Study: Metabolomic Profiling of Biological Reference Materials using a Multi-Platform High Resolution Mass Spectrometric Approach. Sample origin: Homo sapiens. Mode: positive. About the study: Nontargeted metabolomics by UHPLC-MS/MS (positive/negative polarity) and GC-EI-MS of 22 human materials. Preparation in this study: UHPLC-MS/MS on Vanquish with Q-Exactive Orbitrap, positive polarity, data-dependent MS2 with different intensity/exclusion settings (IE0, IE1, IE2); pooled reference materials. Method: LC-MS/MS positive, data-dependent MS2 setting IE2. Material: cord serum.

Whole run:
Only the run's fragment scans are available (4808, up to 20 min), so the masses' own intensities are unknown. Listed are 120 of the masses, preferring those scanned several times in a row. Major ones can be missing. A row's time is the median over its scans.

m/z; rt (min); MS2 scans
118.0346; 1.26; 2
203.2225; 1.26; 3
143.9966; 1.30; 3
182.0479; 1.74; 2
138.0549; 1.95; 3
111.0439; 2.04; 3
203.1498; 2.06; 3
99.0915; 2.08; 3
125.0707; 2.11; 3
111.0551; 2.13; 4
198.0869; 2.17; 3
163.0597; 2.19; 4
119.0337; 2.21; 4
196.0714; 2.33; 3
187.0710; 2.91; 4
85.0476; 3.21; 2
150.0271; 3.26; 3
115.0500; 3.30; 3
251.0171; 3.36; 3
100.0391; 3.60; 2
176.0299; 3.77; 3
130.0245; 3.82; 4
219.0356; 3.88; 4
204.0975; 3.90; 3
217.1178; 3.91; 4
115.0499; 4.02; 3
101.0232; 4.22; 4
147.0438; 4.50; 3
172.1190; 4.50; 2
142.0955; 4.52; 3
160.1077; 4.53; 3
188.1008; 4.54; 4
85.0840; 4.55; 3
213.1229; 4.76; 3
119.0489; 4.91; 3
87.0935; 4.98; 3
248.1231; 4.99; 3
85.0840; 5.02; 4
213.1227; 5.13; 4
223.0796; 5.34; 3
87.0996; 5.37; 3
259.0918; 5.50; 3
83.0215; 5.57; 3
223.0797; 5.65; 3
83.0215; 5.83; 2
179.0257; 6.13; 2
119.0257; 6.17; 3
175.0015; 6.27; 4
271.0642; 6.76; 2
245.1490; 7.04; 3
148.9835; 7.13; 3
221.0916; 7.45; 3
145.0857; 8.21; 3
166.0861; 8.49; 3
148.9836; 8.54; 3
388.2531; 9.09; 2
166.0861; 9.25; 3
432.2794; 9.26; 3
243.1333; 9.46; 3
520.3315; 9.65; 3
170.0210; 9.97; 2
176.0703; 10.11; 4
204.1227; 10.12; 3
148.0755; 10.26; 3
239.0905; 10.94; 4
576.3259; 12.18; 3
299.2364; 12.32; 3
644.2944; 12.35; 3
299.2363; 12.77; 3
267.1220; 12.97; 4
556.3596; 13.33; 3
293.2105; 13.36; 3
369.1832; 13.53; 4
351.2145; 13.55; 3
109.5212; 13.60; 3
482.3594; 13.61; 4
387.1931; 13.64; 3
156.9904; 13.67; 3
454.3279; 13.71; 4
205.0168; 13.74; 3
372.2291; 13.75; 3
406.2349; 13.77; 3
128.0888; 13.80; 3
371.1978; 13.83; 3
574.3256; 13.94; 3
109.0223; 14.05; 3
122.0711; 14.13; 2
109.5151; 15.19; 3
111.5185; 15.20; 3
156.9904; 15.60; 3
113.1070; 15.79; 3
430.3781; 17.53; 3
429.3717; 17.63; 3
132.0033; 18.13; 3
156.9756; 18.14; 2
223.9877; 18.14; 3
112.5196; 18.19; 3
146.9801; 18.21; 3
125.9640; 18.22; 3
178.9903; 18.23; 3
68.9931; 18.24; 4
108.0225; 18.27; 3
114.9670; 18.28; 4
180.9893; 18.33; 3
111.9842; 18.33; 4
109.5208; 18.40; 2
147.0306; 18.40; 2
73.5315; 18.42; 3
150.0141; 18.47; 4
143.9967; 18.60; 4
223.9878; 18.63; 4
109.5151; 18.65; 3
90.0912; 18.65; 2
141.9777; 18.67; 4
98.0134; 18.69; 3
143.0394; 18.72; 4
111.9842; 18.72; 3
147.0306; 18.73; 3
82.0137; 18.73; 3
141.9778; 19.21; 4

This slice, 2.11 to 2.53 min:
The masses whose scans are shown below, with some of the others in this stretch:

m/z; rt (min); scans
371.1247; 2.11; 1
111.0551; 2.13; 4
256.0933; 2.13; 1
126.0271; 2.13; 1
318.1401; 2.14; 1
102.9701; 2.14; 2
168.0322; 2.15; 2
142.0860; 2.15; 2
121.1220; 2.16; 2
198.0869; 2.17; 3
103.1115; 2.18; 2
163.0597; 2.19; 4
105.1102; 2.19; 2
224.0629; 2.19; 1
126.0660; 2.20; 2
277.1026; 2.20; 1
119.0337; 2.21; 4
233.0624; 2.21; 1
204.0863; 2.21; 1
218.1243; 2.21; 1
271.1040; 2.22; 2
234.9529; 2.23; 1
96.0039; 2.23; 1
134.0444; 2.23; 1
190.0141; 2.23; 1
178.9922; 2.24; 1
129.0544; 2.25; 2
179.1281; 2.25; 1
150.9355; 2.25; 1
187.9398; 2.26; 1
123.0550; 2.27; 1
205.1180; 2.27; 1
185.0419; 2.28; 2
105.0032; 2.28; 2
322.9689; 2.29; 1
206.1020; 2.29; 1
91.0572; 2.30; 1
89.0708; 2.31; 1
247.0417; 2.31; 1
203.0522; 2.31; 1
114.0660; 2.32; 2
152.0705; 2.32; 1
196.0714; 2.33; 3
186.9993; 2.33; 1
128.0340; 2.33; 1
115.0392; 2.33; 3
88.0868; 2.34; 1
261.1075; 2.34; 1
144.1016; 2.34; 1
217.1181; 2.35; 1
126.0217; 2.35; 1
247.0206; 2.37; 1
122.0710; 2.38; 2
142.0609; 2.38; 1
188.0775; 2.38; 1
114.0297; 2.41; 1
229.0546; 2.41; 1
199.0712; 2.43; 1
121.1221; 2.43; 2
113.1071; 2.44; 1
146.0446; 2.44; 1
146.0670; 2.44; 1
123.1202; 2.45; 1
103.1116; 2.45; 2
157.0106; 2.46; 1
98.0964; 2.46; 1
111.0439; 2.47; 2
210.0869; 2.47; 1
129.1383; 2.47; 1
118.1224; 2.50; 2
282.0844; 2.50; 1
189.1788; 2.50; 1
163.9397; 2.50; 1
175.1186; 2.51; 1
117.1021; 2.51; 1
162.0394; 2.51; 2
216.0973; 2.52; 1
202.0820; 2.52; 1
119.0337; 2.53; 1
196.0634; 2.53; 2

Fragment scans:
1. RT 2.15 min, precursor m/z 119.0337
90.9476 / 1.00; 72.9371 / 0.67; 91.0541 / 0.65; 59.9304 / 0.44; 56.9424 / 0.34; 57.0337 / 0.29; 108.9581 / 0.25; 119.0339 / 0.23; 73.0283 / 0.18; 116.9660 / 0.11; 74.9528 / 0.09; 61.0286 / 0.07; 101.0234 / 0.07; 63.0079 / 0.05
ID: Ion C4H7O4+, likely [M+H]+ of C4H6O4; structure open. Much of the strong signal is not assigned to this ion.

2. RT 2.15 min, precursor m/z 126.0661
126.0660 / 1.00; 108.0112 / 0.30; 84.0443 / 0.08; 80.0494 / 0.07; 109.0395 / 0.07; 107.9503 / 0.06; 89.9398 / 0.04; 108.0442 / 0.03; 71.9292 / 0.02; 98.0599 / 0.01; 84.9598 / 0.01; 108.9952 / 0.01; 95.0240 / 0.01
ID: Ion C5H8N3O+, likely [M+H]+ of C5H7N3O; structure open.

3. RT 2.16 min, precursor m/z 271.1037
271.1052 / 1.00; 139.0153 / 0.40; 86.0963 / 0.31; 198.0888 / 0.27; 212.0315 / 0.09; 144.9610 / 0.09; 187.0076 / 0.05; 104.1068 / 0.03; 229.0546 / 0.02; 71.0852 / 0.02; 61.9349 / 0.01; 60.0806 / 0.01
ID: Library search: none. Formula: undetermined. Precursor loses C3H9N to 212.0315. Low-mass fragments fit 104.1068 C5H14NO+, 86.0963 C5H12N+. Often a marker: 86.0963 (leucine or isoleucine immonium); isomers are possible.

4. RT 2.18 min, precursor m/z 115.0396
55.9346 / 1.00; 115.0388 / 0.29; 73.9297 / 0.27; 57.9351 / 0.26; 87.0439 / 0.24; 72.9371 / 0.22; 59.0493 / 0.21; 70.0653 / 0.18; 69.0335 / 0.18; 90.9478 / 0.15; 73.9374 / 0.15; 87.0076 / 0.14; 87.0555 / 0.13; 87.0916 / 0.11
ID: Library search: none. Formula: undetermined. Precursor loses CO to 87.0439, C2H4 to 87.0076, CH2O2 to 69.0335. Low-mass fragments fit 87.0439 C4H7O2+, 87.0076 C3H3O3+, 69.0335 C4H5O+, 59.0493 C3H7O+.

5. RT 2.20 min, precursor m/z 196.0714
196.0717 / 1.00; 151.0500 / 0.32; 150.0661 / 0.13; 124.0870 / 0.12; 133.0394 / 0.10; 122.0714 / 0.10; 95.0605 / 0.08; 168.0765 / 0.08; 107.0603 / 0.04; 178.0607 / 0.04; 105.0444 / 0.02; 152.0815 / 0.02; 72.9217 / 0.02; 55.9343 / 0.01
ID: Ion C8H10N3O3+, likely [M+H]+ of C8H9N3O3; structure open.
Assigned peaks: 196.0717: C8H10N3O3+ precursor; 178.0607: C8H8N3O2+; 168.0765: C7H10N3O2+; 152.0815: C7H10N3O+; 151.0500: C7H7N2O2+; 150.0661: C7H8N3O+; 133.0394: C7H5N2O+; 124.0870: C6H10N3+; 122.0714: C6H8N3+; 107.0603: C6H7N2+; 105.0444: C6H5N2+; 95.0605: C5H7N2+

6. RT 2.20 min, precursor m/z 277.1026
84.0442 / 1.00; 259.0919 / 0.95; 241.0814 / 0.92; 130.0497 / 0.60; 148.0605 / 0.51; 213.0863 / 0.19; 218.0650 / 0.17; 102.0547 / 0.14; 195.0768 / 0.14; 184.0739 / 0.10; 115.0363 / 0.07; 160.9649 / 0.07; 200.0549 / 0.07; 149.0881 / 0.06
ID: Ion C10H17N2O7+, likely [M+H]+ of C10H16N2O7; structure open. Class: Carboxylic acids and derivatives.
Assigned peaks: 259.0919: C10H15N2O6+; 241.0814: C10H13N2O5+; 218.0650: C8H12NO6+; 213.0863: C9H13N2O4+; 200.0549: C8H10NO5+; 195.0768: C9H11N2O3+; 148.0605: C5H10NO4+; 130.0497: C5H8NO3+; 102.0547: C4H8NO2+; 84.0442: C4H6NO+
Candidates for C10H16N2O7 [M+H]+, with the chance of each: 19% Glu-glu, NC(CCC(=O)O)C(=O)NC(CCC(=O)O)C(=O)O; 4% .gamma.-Glutamyl-L-glutamic Acid, NC(CCC(=O)NC(CCC(=O)O)C(=O)O)C(=O)O; 77% not listed

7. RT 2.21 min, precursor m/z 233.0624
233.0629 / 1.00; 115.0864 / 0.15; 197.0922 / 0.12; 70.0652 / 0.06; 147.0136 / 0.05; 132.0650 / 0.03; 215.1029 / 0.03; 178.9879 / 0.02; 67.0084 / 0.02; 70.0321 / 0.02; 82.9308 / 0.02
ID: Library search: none. Formula: undetermined.

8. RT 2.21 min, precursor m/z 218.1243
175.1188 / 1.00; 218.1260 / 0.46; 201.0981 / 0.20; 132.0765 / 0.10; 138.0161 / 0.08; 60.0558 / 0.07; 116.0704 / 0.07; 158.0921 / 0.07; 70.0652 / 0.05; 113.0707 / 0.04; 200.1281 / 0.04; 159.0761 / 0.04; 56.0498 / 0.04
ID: Ion C7H16N5O3+, likely [M+H]+ of C7H15N5O3; structure open. Class: Carboxylic acids and derivatives.
Assigned peaks: 218.1260: C7H16N5O3+ precursor; 201.0981: C7H13N4O3+; 175.1188: C6H15N4O2+; 158.0921: C6H12N3O2+; 132.0765: C4H10N3O2+; 116.0704: C5H10NO2+; 113.0707: C5H9N2O+; 70.0652: C4H8N+
Candidates for C7H15N5O3 [M+H]+, with the chance of each: 49% NC(=O)NC(CCCN=C(N)N)C(=O)O; 51% not listed

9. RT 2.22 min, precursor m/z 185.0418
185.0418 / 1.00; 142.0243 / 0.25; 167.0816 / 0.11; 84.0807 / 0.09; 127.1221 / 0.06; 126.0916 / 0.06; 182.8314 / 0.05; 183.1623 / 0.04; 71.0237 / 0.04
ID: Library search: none. Formula: undetermined.

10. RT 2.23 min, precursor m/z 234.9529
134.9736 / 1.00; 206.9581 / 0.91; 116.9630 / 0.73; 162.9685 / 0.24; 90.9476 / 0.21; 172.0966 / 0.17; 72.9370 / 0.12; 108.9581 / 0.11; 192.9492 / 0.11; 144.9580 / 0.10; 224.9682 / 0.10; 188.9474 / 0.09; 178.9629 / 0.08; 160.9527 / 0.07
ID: Reads as inorganic or metal-containing ion.

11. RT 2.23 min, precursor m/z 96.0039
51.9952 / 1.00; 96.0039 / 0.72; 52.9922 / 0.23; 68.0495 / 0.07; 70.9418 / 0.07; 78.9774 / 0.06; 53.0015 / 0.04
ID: Best ion formula, uncertain: CH4ClN2O+. What was isolated is the M+1 isotope of that ion.

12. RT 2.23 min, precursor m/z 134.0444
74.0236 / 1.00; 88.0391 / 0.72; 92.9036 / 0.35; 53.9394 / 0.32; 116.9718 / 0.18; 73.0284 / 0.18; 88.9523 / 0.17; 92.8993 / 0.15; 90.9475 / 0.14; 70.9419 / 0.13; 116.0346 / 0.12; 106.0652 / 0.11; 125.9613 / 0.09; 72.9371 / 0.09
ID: Tentatively Aspartic acid, NC(CC(=O)O)C(=O)O (C4H7NO4, [M+H]+). Class: Carboxylic acids and derivatives.
Assigned peaks: 116.0346: C4H6NO3+; 88.0391: C3H6NO2+; 74.0236: C2H4NO2+; 73.0284: C3H5O2+
Candidates for C4H7NO4 [M+H]+, with the chance of each: 53% Aspartic acid, NC(CC(=O)O)C(=O)O; 47% not listed

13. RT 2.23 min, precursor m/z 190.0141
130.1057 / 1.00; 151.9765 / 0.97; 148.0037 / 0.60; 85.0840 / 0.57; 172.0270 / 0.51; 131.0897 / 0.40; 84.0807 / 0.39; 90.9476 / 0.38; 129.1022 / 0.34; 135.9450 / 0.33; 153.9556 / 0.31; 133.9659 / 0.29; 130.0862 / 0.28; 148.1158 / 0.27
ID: The ion is C4H9NNaO4S+. Another ion of the same compound would help confirm this. Much of the strong signal is not assigned to this ion.

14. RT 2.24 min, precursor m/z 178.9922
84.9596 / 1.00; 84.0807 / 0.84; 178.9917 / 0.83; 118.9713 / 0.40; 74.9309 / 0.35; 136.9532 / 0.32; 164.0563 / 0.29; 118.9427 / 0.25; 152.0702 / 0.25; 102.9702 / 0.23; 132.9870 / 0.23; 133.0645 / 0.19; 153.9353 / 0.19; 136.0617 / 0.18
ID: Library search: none. Formula: undetermined. Precursor loses CH2O2 to 132.9870, C2H4O2 to 118.9713.

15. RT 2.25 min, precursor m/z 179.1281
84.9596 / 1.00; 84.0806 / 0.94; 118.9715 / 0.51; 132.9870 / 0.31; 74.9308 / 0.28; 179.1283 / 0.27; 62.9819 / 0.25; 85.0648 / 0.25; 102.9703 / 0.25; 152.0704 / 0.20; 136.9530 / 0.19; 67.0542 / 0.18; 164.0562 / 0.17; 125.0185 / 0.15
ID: Best ion formula, uncertain: C9H15N4+. This spectrum alone may not be enough to confirm it.

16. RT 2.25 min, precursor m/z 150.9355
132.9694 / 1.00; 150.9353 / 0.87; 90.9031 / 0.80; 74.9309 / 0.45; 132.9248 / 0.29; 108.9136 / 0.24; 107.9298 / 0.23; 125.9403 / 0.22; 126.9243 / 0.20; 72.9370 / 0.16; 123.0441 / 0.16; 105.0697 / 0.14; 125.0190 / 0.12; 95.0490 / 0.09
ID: Reads as inorganic or metal-containing ion.

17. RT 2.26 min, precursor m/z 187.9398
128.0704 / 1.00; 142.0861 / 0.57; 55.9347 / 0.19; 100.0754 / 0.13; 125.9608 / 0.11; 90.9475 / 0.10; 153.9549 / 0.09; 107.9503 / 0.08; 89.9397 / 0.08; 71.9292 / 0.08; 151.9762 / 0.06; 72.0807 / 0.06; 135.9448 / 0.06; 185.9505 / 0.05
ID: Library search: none. Formula: undetermined.

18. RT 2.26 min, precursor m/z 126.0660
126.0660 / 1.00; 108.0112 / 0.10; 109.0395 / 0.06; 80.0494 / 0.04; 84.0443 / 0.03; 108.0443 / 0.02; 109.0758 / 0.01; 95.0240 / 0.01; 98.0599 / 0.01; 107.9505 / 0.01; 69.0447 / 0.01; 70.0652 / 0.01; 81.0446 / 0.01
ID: Ion C5H8N3O+, likely [M+H]+ of C5H7N3O; structure open.

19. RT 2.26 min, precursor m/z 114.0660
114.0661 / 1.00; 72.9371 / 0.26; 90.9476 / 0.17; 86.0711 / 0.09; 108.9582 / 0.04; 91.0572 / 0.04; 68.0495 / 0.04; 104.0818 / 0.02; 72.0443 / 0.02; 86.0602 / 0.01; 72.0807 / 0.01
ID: The ion is C4H8N3O+. This scan alone may not settle the call.

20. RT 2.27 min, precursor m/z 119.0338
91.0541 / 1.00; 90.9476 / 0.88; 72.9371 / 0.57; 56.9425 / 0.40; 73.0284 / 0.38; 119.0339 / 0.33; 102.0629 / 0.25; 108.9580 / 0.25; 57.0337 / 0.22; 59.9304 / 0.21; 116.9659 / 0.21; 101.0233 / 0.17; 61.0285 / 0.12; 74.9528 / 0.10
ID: Ion C4H7O4+, likely [M+H]+ of C4H6O4; structure open. Much of the strong signal is not assigned to this ion.

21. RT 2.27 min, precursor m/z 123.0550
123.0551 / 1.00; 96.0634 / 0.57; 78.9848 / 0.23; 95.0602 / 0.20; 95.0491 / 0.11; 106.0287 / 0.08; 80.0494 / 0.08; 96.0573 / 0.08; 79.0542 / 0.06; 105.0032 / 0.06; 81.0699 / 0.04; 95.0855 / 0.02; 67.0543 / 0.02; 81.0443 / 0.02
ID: The ion is C6H7N2O+.

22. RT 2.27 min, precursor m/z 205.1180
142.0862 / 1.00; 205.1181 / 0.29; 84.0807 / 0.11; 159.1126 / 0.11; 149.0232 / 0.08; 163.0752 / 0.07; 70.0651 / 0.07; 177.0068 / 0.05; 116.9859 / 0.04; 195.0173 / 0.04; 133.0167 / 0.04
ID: The ion is C8H17N2O4+. Class: Carboxylic acids and derivatives.
Assigned peaks: 205.1181: C8H17N2O4+ precursor; 159.1126: C7H15N2O2+; 142.0862: C7H12NO2+; 84.0807: C5H10N+; 70.0651: C4H8N+

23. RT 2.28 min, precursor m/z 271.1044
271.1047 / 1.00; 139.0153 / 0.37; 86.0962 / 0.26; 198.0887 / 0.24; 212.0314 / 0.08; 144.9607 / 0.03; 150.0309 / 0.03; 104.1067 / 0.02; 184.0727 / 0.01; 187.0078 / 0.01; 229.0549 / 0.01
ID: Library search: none. Formula candidates: C8H20N2O6P+ 0.16. Precursor loses C3H9N to 212.0314. Low-mass fragments fit 104.1067 C5H14NO+, 86.0962 C5H12N+.

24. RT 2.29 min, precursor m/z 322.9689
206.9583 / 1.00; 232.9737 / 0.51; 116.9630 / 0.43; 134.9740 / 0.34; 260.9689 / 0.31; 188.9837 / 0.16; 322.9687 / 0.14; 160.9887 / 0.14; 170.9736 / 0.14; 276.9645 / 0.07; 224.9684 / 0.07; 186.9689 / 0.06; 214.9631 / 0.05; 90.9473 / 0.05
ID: Reads as inorganic or metal-containing ion.

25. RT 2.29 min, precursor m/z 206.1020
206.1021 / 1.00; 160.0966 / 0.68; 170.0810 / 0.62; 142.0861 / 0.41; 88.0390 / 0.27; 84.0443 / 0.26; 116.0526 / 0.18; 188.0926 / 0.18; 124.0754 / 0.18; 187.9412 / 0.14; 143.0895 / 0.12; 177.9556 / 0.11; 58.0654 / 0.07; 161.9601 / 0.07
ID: Ion C8H16NO5+, likely [M+H]+ of C8H15NO5; structure open. Class: Carboxylic acids and derivatives.
Assigned peaks: 206.1021: C8H16NO5+ precursor; 170.0810: C8H12NO3+; 160.0966: C7H14NO3+; 142.0861: C7H12NO2+; 124.0754: C7H10NO+; 88.0390: C3H6NO2+; 84.0443: C4H6NO+; 58.0654: C3H8N+

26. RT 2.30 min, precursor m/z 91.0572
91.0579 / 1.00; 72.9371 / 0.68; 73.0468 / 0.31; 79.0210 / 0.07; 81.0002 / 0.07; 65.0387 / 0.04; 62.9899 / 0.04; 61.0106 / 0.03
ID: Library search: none. Formula: undetermined. Precursor loses H2O to 73.0468.

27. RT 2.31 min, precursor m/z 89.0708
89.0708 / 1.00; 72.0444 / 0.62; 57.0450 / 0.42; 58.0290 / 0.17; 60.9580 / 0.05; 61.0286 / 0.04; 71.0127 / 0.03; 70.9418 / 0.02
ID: The ion is C3H9N2O+.
Assigned peaks: 89.0708: C3H9N2O+ precursor; 72.0444: C3H6NO+; 58.0290: C2H4NO+; 57.0450: C2H5N2+

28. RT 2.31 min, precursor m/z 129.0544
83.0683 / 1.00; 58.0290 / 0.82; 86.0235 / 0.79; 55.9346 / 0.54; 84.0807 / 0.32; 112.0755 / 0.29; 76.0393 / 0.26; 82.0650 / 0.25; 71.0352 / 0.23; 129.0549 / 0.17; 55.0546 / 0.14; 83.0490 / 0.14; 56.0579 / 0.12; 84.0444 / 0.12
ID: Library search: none. Formula: undetermined. Precursor loses CH2O2 to 83.0490, C2H2O3 to 55.0546. Low-mass fragments fit 86.0235 C3H4NO2+, 84.0444 C4H6NO+, 83.0490 C5H7O+, 58.0290 C2H4NO+, 55.0546 C4H7+.

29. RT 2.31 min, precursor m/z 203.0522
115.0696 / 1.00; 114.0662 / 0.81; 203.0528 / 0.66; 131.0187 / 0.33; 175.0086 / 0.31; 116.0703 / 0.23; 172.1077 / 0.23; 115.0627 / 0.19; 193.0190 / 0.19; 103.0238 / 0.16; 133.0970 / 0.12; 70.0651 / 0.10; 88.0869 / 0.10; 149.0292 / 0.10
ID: Best ion formula, uncertain: C6H12NaO6+. This scan alone may not settle the call.

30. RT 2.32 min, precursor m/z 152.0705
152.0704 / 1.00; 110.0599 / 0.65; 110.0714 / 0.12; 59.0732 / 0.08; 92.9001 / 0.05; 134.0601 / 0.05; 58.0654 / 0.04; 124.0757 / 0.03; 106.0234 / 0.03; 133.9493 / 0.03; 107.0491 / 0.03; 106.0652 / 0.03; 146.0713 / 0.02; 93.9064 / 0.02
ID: The ion is C8H10NO2+.
Assigned peaks: 152.0704: C8H10NO2+ precursor; 134.0601: C8H8NO+; 124.0757: C7H10NO+; 110.0599: C6H8NO+; 107.0491: C7H7O+

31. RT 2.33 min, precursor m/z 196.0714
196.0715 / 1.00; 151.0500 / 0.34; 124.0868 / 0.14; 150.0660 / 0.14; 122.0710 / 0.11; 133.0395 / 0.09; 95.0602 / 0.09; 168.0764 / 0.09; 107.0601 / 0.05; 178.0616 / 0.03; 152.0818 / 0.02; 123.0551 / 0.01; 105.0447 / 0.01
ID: Ion C8H10N3O3+, likely [M+H]+ of C8H9N3O3; structure open.
Assigned peaks: 196.0715: C8H10N3O3+ precursor; 178.0616: C8H8N3O2+; 168.0764: C7H10N3O2+; 152.0818: C7H10N3O+; 151.0500: C7H7N2O2+; 150.0660: C7H8N3O+; 133.0395: C7H5N2O+; 124.0868: C6H10N3+; 123.0551: C6H7N2O+; 122.0710: C6H8N3+; 107.0601: C6H7N2+; 95.0602: C5H7N2+

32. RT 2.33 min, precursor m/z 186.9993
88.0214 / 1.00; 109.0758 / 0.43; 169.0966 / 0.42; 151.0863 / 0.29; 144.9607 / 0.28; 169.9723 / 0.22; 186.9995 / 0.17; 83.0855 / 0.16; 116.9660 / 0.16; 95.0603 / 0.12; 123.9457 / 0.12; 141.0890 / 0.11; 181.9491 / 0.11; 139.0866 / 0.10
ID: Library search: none. Formula: undetermined. Precursor loses NH3 to 169.9723.

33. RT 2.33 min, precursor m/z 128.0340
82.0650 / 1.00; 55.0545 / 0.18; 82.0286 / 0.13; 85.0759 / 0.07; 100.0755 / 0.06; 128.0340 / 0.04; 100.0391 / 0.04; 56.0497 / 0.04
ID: Best ion formula, uncertain: C5H6NO3+. Much of the strong signal is not assigned to this ion.

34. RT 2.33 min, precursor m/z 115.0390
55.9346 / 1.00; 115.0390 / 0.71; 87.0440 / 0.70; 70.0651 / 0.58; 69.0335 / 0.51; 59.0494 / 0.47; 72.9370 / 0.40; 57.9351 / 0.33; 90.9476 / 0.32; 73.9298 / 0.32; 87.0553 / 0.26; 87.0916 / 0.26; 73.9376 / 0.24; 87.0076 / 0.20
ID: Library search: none. Formula: undetermined. Precursor loses CO to 87.0440, C2H4 to 87.0076, CH2O2 to 69.0335. Low-mass fragments fit 87.0440 C4H7O2+, 87.0076 C3H3O3+, 69.0335 C4H5O+, 59.0494 C3H7O+.

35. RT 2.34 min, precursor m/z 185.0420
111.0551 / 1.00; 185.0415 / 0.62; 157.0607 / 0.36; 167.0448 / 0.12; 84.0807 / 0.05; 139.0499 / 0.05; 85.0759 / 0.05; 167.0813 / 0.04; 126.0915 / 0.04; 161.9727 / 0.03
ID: Best ion formula, uncertain: C6H10NaO5+. This scan alone may not settle the call.

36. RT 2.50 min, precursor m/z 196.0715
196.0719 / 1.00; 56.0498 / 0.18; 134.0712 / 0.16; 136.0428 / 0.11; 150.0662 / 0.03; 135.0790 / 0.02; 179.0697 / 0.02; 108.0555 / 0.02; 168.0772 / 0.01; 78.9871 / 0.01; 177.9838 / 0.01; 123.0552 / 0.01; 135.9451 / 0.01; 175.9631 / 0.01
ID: The ion is C8H10N3O3+.
Assigned peaks: 196.0719: C8H10N3O3+ precursor; 179.0697: C8H9N3O2+•; 168.0772: C7H10N3O2+; 150.0662: C7H8N3O+; 135.0790: C7H9N3+•; 134.0712: C7H8N3+; 123.0552: C6H7N2O+; 108.0555: C5H6N3+; 56.0498: C3H6N+

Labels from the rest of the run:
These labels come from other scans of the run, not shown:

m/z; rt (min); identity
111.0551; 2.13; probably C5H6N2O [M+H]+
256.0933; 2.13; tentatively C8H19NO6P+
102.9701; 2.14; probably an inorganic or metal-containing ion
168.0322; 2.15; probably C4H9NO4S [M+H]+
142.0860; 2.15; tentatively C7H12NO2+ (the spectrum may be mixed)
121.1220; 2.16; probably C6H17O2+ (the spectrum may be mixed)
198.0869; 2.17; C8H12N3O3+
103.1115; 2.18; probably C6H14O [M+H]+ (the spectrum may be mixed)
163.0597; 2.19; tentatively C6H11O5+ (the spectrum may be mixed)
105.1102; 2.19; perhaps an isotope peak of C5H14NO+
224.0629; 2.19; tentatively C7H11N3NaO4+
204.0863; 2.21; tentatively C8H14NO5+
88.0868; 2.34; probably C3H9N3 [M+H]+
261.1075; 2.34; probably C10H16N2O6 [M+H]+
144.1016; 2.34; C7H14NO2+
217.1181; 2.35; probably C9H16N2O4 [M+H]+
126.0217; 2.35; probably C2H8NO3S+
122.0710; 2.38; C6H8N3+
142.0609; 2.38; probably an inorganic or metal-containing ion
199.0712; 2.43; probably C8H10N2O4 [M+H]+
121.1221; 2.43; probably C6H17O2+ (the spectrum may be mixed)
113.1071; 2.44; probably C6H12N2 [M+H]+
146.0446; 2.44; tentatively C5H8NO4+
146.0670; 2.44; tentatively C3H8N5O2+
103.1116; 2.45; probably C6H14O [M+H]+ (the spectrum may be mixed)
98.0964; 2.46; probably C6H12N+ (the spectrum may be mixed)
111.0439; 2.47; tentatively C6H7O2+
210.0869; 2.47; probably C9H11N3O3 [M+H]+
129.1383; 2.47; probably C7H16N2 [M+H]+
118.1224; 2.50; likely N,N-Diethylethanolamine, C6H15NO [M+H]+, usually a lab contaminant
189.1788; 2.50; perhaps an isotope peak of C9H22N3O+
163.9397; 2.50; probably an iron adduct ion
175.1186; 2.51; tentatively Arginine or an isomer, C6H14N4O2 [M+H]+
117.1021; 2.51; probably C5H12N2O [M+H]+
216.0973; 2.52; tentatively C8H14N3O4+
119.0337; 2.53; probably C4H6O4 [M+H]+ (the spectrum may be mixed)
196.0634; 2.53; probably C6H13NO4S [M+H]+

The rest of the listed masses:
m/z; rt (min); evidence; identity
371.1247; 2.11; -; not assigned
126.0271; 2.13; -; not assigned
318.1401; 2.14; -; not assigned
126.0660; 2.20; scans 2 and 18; probably C5H7N3O [M+H]+
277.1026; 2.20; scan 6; probably C10H16N2O7 [M+H]+
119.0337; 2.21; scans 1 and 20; probably C4H6O4 [M+H]+ (the spectrum may be mixed)
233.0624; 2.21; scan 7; not assigned
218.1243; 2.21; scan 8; probably C7H15N5O3 [M+H]+
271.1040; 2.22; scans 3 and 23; not assigned
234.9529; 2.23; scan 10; probably an inorganic or metal-containing ion
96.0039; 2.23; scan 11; perhaps an isotope peak of CH4ClN2O+
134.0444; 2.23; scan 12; tentatively Aspartic acid, C4H7NO4 [M+H]+
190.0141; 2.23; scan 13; probably C4H9NNaO4S+ (the spectrum may be mixed)
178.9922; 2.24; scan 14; not assigned
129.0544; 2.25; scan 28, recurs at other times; not assigned (perhaps background, or a peak's tail)
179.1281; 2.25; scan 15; tentatively C9H15N4+
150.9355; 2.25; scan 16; probably an inorganic or metal-containing ion
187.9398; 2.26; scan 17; not assigned
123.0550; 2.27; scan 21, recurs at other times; probably C6H7N2O+ (perhaps background, or a peak's tail)
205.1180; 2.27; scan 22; C8H17N2O4+
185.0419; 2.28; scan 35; tentatively C6H10NaO5+
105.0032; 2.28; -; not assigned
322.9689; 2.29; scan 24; probably an inorganic or metal-containing ion
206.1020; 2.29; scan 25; probably C8H15NO5 [M+H]+
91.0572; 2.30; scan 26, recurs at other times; not assigned (perhaps background, or a peak's tail)
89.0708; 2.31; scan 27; C3H9N2O+
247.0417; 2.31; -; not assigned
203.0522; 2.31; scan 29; tentatively C6H12NaO6+
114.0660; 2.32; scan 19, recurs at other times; probably C4H8N3O+ (perhaps background, or a peak's tail)
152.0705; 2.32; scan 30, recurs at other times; C8H10NO2+ (perhaps background, or a peak's tail)
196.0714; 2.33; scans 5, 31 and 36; probably C8H9N3O3 [M+H]+
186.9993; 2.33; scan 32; not assigned
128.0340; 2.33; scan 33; tentatively C5H6NO3+ (the spectrum may be mixed)
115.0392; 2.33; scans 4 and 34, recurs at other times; not assigned (perhaps background, or a peak's tail)
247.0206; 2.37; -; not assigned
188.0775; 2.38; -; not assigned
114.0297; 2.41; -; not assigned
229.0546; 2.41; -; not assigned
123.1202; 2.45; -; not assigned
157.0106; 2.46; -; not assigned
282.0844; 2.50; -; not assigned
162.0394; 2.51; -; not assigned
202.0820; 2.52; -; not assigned